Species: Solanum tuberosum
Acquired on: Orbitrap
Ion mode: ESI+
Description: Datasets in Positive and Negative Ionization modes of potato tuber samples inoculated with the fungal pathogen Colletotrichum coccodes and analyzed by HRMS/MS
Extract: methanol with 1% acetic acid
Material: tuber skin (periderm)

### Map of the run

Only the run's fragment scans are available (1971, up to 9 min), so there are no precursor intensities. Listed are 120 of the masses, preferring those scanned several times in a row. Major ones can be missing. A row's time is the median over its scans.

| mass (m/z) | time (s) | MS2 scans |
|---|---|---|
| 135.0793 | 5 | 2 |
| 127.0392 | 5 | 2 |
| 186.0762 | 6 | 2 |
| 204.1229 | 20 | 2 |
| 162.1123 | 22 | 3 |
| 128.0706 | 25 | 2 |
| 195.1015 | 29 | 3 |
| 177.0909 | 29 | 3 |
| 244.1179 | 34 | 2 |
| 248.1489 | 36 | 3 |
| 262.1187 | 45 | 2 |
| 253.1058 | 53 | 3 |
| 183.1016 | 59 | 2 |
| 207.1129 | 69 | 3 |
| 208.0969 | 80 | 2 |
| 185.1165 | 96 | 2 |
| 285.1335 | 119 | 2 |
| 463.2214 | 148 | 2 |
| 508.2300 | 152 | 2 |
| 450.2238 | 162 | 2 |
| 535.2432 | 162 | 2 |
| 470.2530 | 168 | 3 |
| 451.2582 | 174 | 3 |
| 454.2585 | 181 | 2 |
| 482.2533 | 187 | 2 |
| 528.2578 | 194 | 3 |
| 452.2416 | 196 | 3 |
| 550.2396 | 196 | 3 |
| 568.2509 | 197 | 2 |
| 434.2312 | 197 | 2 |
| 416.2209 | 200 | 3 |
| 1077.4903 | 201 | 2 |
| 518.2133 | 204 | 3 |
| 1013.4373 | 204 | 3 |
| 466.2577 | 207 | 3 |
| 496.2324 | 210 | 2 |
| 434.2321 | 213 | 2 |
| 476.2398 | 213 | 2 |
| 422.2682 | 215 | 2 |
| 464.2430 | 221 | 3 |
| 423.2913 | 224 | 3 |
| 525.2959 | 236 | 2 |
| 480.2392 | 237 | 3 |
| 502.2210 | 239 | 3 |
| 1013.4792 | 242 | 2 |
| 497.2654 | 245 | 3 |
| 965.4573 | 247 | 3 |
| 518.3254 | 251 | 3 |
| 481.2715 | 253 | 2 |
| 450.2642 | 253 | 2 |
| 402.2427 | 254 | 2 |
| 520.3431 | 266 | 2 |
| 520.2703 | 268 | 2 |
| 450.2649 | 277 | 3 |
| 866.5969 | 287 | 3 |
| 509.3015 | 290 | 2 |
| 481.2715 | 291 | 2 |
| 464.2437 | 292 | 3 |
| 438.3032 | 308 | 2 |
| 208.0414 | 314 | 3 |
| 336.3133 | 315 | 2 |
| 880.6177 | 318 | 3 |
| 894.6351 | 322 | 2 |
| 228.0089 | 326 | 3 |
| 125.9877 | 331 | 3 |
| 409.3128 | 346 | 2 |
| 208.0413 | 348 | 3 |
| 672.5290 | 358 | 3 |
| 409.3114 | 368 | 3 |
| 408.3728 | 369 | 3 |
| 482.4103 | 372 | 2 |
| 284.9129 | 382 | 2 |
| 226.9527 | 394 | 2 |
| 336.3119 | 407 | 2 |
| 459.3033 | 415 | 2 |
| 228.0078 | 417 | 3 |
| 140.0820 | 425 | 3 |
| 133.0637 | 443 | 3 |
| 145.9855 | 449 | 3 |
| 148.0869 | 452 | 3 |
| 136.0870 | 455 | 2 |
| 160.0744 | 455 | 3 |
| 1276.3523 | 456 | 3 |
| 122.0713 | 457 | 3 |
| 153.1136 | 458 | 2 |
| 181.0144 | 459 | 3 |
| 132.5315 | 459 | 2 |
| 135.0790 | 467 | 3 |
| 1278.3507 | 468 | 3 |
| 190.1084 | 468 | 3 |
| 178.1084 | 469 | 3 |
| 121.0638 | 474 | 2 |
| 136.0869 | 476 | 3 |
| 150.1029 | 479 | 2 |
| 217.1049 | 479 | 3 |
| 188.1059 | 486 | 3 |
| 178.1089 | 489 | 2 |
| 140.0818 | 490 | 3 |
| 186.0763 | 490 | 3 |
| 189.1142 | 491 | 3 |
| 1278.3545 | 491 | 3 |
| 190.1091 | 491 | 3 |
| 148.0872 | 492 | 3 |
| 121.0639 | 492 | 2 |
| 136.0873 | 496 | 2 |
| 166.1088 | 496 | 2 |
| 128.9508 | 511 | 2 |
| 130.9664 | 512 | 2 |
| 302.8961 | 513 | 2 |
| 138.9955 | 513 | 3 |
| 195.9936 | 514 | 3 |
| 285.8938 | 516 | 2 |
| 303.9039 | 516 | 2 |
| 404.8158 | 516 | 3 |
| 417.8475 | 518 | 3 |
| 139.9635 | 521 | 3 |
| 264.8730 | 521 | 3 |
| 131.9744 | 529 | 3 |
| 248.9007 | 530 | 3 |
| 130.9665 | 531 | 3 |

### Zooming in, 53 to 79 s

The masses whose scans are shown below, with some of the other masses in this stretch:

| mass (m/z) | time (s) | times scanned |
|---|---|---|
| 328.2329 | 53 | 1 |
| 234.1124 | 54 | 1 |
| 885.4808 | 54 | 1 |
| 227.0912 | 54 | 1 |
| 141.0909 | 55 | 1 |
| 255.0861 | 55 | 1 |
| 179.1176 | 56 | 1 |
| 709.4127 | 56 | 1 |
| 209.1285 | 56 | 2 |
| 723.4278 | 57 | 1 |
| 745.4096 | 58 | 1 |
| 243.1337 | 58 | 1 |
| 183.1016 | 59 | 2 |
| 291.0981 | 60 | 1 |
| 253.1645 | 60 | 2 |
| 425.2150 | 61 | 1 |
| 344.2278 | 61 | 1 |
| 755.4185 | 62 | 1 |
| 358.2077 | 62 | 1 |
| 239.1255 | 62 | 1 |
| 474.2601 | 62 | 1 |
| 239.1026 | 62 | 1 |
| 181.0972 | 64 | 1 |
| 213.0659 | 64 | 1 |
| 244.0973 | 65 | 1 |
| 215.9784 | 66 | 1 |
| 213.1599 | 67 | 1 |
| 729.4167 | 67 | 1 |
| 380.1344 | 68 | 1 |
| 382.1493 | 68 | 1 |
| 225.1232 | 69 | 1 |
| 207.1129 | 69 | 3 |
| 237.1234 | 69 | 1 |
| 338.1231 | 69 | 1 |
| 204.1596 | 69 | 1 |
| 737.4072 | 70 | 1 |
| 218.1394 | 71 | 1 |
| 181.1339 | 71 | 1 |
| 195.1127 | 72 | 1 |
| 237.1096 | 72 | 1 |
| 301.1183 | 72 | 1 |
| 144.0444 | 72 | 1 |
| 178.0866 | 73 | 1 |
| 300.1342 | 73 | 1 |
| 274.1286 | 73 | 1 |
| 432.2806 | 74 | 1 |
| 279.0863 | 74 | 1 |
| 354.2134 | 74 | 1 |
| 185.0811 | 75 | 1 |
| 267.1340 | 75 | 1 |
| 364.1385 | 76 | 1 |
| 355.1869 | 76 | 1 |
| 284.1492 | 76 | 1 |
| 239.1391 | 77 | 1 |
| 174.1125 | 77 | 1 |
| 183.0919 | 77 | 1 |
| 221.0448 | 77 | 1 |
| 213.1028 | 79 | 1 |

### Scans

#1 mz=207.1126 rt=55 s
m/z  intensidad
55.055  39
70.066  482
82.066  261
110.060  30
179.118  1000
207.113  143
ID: Ion formula C11H15N2O2+; adduct and structure open.
Peak assignments:
  70.066 C4H8N+
  82.066 C5H8N+
  179.118 C10H15N2O+
  207.113 precursor

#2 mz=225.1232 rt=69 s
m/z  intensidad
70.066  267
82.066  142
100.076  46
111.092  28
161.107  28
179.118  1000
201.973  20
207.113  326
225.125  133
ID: Ion C11H17N2O3+, likely [M+H]+ of C11H16N2O3; structure open.
Candidates for C11H16N2O3 [M+H]+, with the chance of each:
  O=C1C2CCCN2C(=O)C2(O)CCCCN12 (in silico) (6%)
  O=C1C2CCCCN2C(=O)C2(O)CCCN12 (in silico) (6%)
  none of these (88%)
Peak assignments:
  70.066 C4H8N+
  82.066 C5H8N+
  100.076 C5H10NO+
  179.118 C10H15N2O+
  207.113 C11H15N2O2+
  225.125 precursor

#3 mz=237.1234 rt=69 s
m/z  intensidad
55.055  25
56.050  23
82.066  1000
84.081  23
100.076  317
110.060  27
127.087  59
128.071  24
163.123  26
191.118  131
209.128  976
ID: Ion formula C12H17N2O3+; adduct and structure open.
Peak assignments:
  82.066 C5H8N+
  100.076 C5H10NO+
  127.087 C6H11N2O+
  191.118 C11H15N2O+
  209.128 C11H17N2O2+

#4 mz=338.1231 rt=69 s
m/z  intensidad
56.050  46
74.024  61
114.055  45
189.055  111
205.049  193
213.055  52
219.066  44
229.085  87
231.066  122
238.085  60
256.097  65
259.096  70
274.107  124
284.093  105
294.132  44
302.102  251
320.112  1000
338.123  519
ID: Ion C16H20NO7+, likely [M+H]+ of C16H19NO7; structure open.
Peak assignments:
  56.050 C3H6N+
  74.024 C2H4NO2+
  114.055 C5H8NO2+
  189.055 C11H9O3+
  205.049 C11H9O4+
  213.055 C13H9O3+
  219.066 C12H11O4+
  229.085 C14H13O3+
  231.066 C13H11O4+
  256.097 C15H14NO3+
  259.096 C15H15O4+
  274.107 C15H16NO4+
  284.093 C16H14NO4+
  302.102 C16H16NO5+
  320.112 C16H18NO6+
  338.123 precursor

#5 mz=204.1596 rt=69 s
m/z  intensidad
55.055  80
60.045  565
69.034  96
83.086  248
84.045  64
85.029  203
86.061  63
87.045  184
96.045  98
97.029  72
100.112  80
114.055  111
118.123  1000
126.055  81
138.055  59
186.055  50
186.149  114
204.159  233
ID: Ion formula C10H22NO3+; adduct and structure open.
Peak assignments:
  55.055 C4H7+
  60.045 C2H6NO+
  69.034 C4H5O+
  83.086 C6H11+
  84.045 C4H6NO+
  85.029 C4H5O2+
  86.061 C4H8NO+
  87.045 C4H7O2+
  96.045 C5H6NO+
  97.029 C5H5O2+
  100.112 C6H14N+
  118.123 C6H16NO+
  186.149 C10H20NO2+
  204.159 precursor

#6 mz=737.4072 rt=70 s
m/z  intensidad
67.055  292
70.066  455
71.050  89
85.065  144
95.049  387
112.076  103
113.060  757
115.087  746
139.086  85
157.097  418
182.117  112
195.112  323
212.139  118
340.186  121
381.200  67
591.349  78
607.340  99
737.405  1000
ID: Losses from the precursor: C6H10O4 to 591.349. Fragments with one fitting formula: 115.087 C5H11N2O+, 85.065 C5H9O+, 71.050 C4H7O+, 70.066 C4H8N+, 67.055 C5H7+. Commonly read as 70.066 (proline immonium), though other structures fit.

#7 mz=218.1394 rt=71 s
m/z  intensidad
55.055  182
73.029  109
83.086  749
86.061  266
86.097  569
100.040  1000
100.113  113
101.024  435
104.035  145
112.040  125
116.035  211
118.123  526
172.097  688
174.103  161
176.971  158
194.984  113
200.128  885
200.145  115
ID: Ion formula C10H20NO4+; adduct and structure open. Likely class: Fatty Acyls.
Peak assignments:
  55.055 C4H7+
  73.029 C3H5O2+
  83.086 C6H11+
  86.061 C4H8NO+
  86.097 C5H12N+
  100.040 C4H6NO2+
  100.113 C6H14N+
  101.024 C4H5O3+
  104.035 C3H6NO3+
  112.040 C5H6NO2+
  116.035 C4H6NO3+
  118.123 C6H16NO+
  172.097 C8H14NO3+
  200.128 C10H18NO3+

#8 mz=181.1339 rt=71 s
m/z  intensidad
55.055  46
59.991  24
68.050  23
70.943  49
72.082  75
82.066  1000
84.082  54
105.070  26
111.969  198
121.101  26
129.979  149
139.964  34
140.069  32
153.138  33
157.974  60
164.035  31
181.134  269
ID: Ion formula C10H17N2O+; adduct and structure open.
Peak assignments:
  55.055 C4H7+
  72.082 C4H10N+
  82.066 C5H8N+
  84.082 C5H10N+
  181.134 precursor

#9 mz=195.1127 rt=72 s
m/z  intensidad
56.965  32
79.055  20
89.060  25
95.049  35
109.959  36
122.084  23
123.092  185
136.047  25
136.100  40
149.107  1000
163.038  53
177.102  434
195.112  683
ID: Ion formula C10H15N2O2+; adduct and structure open.
Peak assignments:
  123.092 C7H11N2+
  149.107 C9H13N2+
  177.102 C10H13N2O+
  195.112 precursor

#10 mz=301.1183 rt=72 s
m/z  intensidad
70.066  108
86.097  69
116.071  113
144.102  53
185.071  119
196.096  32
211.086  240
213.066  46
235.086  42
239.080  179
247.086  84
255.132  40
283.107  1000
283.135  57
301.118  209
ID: Ion formula C16H17N2O4+; adduct and structure open.

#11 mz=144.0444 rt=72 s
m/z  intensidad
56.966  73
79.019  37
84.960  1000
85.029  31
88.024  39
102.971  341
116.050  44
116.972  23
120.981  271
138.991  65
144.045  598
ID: Tentative composition C9H6NO+. Much of the strong signal is not assigned to this ion.

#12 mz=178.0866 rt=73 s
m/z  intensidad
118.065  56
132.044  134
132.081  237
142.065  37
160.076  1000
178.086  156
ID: Ion C10H12NO2+, likely [M+H]+ of C10H11NO2; structure open.
Candidates for C10H11NO2 [M+H]+, with the chance of each:
  3-(2-hydroxyethyl)-1,3-dihydroindol-2-one, O=C1Nc2ccccc2C1CCO (9%)
  3-hydroxy-1,3,4,5-tetrahydro-1-benzazepin-2-one, O=C1Nc2ccccc2CCC1O (8%)
  3a-Hydroxyfuroindoline, OC12CCOC1Nc1ccccc12 (4%)
  CC1c2ccccc2NC(=O)C1O (in silico) (3%)
  none of these (76%)
Peak assignments:
  118.065 C8H8N+
  132.044 C8H6NO+
  132.081 C9H10N+
  160.076 C10H10NO+
  178.086 precursor

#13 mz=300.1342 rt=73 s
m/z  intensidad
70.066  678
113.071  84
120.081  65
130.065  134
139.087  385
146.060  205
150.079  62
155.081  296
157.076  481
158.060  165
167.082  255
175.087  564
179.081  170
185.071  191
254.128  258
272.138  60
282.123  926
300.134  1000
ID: Tentatively O=C1C2CC3(O)c4ccccc4NC3N2C(=O)C2CCCN12 or a related isomer (C16H17N3O3, [M+H]+). Likely class: Indoles and derivatives.
Peak assignments:
  70.066 C4H8N+
  113.071 C5H9N2O+
  120.081 C8H10N+
  130.065 C9H8N+
  139.087 C7H11N2O+
  146.060 C9H8NO+
  155.081 C7H11N2O2+
  157.076 C10H9N2+
  158.060 C10H8NO+
  167.082 C8H11N2O2+
  175.087 C10H11N2O+
  179.081 C9H11N2O2+
  185.071 C11H9N2O+
  254.128 C15H16N3O+
  272.138 C15H18N3O2+
  282.123 C16H16N3O2+
  300.134 precursor

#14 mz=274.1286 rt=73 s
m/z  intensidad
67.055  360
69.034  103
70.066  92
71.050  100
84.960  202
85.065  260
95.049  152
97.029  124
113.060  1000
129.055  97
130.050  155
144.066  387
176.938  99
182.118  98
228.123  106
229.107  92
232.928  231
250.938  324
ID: Ion formula C12H20NO6+; adduct and structure open.
Peak assignments:
  67.055 C5H7+
  69.034 C4H5O+
  70.066 C4H8N+
  71.050 C4H7O+
  85.065 C5H9O+
  95.049 C6H7O+
  97.029 C5H5O2+
  113.060 C6H9O2+
  129.055 C6H9O3+
  130.050 C5H8NO3+
  144.066 C6H10NO3+
  182.118 C10H16NO2+
  228.123 C11H18NO4+
  229.107 C11H17O5+

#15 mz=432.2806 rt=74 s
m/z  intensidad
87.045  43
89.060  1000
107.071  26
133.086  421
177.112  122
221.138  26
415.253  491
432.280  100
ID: [M+NH4]+ of C18H38O10, probably Nonaethylene glycol, OCCOCCOCCOCCOCCOCCOCCOCCOCCO.
Candidates for C18H38O10 [M+NH4]+, with the chance of each:
  Nonaethylene glycol, OCCOCCOCCOCCOCCOCCOCCOCCOCCO (88%)
  none of these (12%)
Peak assignments:
  87.045 C4H7O2+
  89.060 C4H9O2+ (piece *CCOCCO)
  133.086 C6H13O3+ (piece *CCOCCOCCO)
  177.112 C8H17O4+ (piece *CCOCCOCCOCCO)
  415.253 C18H39O10+
  432.280 precursor

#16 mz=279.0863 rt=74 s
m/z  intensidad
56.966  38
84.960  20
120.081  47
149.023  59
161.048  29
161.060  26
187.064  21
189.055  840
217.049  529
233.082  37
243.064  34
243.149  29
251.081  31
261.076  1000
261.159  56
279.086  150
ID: Ion C14H15O6+, likely [M+H]+ of C14H14O6; structure open.
Peak assignments:
  149.023 C8H5O3+
  189.055 C11H9O3+
  217.049 C12H9O4+
  261.076 C14H13O5+
  279.086 precursor

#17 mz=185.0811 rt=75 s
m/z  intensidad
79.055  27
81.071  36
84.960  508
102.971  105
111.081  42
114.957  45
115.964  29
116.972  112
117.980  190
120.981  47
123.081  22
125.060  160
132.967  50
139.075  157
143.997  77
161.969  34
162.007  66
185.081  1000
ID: Tentative composition C9H13O4+.

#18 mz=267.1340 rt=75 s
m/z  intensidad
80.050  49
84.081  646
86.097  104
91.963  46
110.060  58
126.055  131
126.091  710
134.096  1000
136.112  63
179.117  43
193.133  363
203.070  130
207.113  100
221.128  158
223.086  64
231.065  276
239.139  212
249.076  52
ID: Ion C13H19N2O4+, likely [M+H]+ of C13H18N2O4; structure open.
Candidates for C13H18N2O4 [M+H]+, with the chance of each:
  CC(=O)NC(CCCCn1cccc1C=O)C(=O)O (in silico) (15%)
  none of these (85%)
Peak assignments:
  80.050 C5H6N+
  84.081 C5H10N+
  86.097 C5H12N+
  110.060 C6H8NO+
  126.055 C6H8NO2+
  126.091 C7H12NO+
  134.096 C9H12N+
  136.112 C9H14N+
  179.117 C10H15N2O+
  193.133 C11H17N2O+
  203.070 C12H11O3+
  207.113 C11H15N2O2+
  221.128 C12H17N2O2+
  239.139 C12H19N2O3+

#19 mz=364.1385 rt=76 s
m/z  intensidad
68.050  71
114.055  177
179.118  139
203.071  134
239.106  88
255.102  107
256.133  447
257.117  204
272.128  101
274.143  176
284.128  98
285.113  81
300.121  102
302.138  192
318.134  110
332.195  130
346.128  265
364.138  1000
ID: Tentative composition C18H22NO7+.
Peak assignments:
  68.050 C4H6N+
  114.055 C5H8NO2+
  203.071 C12H11O3+
  255.102 C16H15O3+
  256.133 C16H18NO2+
  257.117 C16H17O3+
  272.128 C16H18NO3+
  274.143 C16H20NO3+
  284.128 C17H18NO3+
  285.113 C17H17O4+
  300.121 C14H20O7+•
  302.138 C17H20NO4+
  318.134 C17H20NO5+
  346.128 C18H20NO6+
  364.138 precursor

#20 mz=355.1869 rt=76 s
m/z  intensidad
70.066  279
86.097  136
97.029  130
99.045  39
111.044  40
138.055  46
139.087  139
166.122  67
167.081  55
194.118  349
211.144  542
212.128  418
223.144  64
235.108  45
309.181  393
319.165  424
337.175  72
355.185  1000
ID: Ion C17H27N2O6+, likely [M+H]+ of C17H26N2O6; structure open.
Candidates for C17H26N2O6 [M+H]+, with the chance of each:
  CC(C)CC1C(=O)N2CCCC2C2(O)OC(C(=O)O)(C(C)C)C(=O)N12 (26%)
  none of these (74%)
Peak assignments:
  70.066 C4H8N+
  86.097 C5H12N+
  97.029 C5H5O2+
  99.045 C5H7O2+
  111.044 C6H7O2+
  138.055 C7H8NO2+
  139.087 C7H11N2O+
  166.122 C10H16NO+
  194.118 C11H16NO2+
  211.144 C11H19N2O2+
  212.128 C11H18NO3+
  223.144 C12H19N2O2+
  235.108 C12H15N2O3+
  309.181 C16H25N2O4+
  319.165 C17H23N2O4+
  337.175 C17H25N2O5+
  355.185 precursor

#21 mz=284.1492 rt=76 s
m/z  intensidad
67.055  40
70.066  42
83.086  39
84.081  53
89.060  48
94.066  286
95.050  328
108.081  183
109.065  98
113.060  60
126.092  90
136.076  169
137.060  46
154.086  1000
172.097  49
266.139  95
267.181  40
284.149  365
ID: Tentative composition C14H22NO5+.
Peak assignments:
  67.055 C5H7+
  70.066 C4H8N+
  84.081 C5H10N+
  89.060 C4H9O2+
  94.066 C6H8N+
  95.050 C6H7O+
  108.081 C7H10N+
  109.065 C7H9O+
  113.060 C6H9O2+
  126.092 C7H12NO+
  136.076 C8H10NO+
  137.060 C8H9O2+
  154.086 C8H12NO2+
  172.097 C8H14NO3+
  266.139 C14H20NO4+
  284.149 precursor

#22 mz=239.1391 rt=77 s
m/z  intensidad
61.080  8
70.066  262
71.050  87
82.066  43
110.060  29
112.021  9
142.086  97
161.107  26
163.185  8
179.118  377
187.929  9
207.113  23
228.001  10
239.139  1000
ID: Ion C12H19N2O3+, likely [M+H]+ of C12H18N2O3; structure open.
Candidates for C12H18N2O3 [M+H]+, with the chance of each:
  COC(=O)C1CCCC2N3CCCC3C(=O)N12 (14%)
  none of these (86%)
Peak assignments:
  70.066 C4H8N+
  71.050 C4H7O+
  82.066 C5H8N+
  110.060 C6H8NO+
  142.086 C7H12NO2+
  161.107 C10H13N2+
  179.118 C10H15N2O+
  207.113 C11H15N2O2+
  239.139 precursor

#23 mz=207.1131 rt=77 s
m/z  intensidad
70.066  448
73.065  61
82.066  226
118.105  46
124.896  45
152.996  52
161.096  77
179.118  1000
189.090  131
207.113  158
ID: Appears at about the same time as scan 2, and together they fit one molecule, C11H16N2O3, as [M+H]+ there and [M+H-H2O]+ here. That would make the ion C11H15N2O2+.
Peak assignments:
  70.066 C4H8N+
  73.065 C4H9O+
  82.066 C5H8N+
  179.118 C10H15N2O+
  207.113 precursor

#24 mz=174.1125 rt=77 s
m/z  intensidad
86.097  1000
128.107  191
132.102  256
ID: Tentatively N-acetyl-l-leucine, CC(=O)NC(CC(C)C)C(=O)O or a related isomer (C8H15NO3, [M+H]+).
Peak assignments:
  86.097 C5H12N+
  128.107 C7H14NO+
  132.102 C6H14NO2+

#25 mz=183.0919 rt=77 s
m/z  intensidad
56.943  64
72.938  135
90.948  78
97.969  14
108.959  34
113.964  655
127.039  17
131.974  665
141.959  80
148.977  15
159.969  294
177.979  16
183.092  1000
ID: Likely inorganic or metal-containing ion.

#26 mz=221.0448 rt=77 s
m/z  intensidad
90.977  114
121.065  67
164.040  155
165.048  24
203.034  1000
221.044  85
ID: Ion C11H9O5+, likely [M+H]+ of C11H8O5; structure open.
Peak assignments:
  121.065 C8H9O+
  203.034 C11H7O4+
  221.044 precursor

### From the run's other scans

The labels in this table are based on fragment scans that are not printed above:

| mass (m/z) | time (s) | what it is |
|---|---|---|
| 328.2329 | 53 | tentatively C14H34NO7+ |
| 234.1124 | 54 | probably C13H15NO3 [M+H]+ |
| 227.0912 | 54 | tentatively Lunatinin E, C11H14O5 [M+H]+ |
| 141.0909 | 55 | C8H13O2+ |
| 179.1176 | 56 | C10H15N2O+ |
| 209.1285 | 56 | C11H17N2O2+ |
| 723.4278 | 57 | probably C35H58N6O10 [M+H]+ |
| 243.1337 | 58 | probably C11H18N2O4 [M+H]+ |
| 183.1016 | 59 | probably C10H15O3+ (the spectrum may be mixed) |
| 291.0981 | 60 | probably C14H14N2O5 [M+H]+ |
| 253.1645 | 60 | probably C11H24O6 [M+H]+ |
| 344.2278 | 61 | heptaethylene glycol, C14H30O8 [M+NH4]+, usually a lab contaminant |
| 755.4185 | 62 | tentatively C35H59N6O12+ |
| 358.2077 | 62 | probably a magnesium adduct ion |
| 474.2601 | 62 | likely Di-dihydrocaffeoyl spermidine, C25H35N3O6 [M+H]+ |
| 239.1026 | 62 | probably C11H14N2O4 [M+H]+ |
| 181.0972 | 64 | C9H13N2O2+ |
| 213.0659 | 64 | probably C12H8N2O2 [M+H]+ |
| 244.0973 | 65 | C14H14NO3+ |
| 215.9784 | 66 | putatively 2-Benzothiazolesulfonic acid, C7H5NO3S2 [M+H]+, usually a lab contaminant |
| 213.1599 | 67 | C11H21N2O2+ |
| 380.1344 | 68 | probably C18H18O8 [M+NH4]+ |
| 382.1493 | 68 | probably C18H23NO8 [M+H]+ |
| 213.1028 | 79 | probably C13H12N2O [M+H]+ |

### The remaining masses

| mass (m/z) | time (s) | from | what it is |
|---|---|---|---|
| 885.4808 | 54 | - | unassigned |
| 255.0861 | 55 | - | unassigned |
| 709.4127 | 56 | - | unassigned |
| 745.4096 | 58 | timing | probably [M+Na]+ of the molecule that gives 723.4278 (C35H58N6O10) |
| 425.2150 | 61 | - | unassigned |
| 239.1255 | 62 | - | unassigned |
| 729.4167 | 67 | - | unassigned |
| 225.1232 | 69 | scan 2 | probably C11H16N2O3 [M+H]+ |
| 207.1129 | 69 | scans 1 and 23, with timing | probably [M+H-H2O]+ of the molecule that gives 225.1232 (C11H16N2O3) |
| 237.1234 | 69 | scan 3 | C12H17N2O3+ |
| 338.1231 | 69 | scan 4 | probably C16H19NO7 [M+H]+ |
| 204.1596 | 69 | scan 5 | C10H22NO3+ |
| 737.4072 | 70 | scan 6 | unassigned |
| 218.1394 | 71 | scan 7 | C10H20NO4+ |
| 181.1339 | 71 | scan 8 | C10H17N2O+ |
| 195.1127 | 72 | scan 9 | C10H15N2O2+ |
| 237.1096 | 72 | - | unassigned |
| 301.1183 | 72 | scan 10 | probably C16H17N2O4+ |
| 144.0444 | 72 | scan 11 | tentatively C9H6NO+ (the spectrum may be mixed) |
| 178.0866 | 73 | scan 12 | probably C10H11NO2 [M+H]+ |
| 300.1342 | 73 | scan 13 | tentatively O=C1C2CC3(O)c4ccccc4NC3N2C(=O)C2CCCN12 or an isomer, C16H17N3O3 [M+H]+ |
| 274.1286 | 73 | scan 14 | C12H20NO6+ |
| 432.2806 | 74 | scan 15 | likely Nonaethylene glycol, C18H38O10 [M+NH4]+, usually a lab contaminant |
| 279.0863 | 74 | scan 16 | probably C14H14O6 [M+H]+ |
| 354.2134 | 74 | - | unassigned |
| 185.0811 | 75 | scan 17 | tentatively C9H13O4+ |
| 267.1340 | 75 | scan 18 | probably C13H18N2O4 [M+H]+ |
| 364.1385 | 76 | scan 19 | tentatively C18H22NO7+ |
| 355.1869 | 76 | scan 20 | probably C17H26N2O6 [M+H]+ |
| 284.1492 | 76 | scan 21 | tentatively C14H22NO5+ |
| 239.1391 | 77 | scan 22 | probably C12H18N2O3 [M+H]+ |
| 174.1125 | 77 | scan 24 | tentatively N-acetyl-l-leucine or an isomer, C8H15NO3 [M+H]+ |
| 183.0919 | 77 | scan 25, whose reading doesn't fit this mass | unassigned |
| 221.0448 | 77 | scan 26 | probably C11H8O5 [M+H]+ |

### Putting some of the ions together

- At 57 s, 2 masses probably come from one molecule, C35H58N6O10: 723.4278 [M+H]+ and 745.4096 [M+Na]+.
- At 69 s, 2 masses probably come from one molecule, C11H16N2O3: 225.1232 [M+H]+ and 207.1129 [M+H-H2O]+.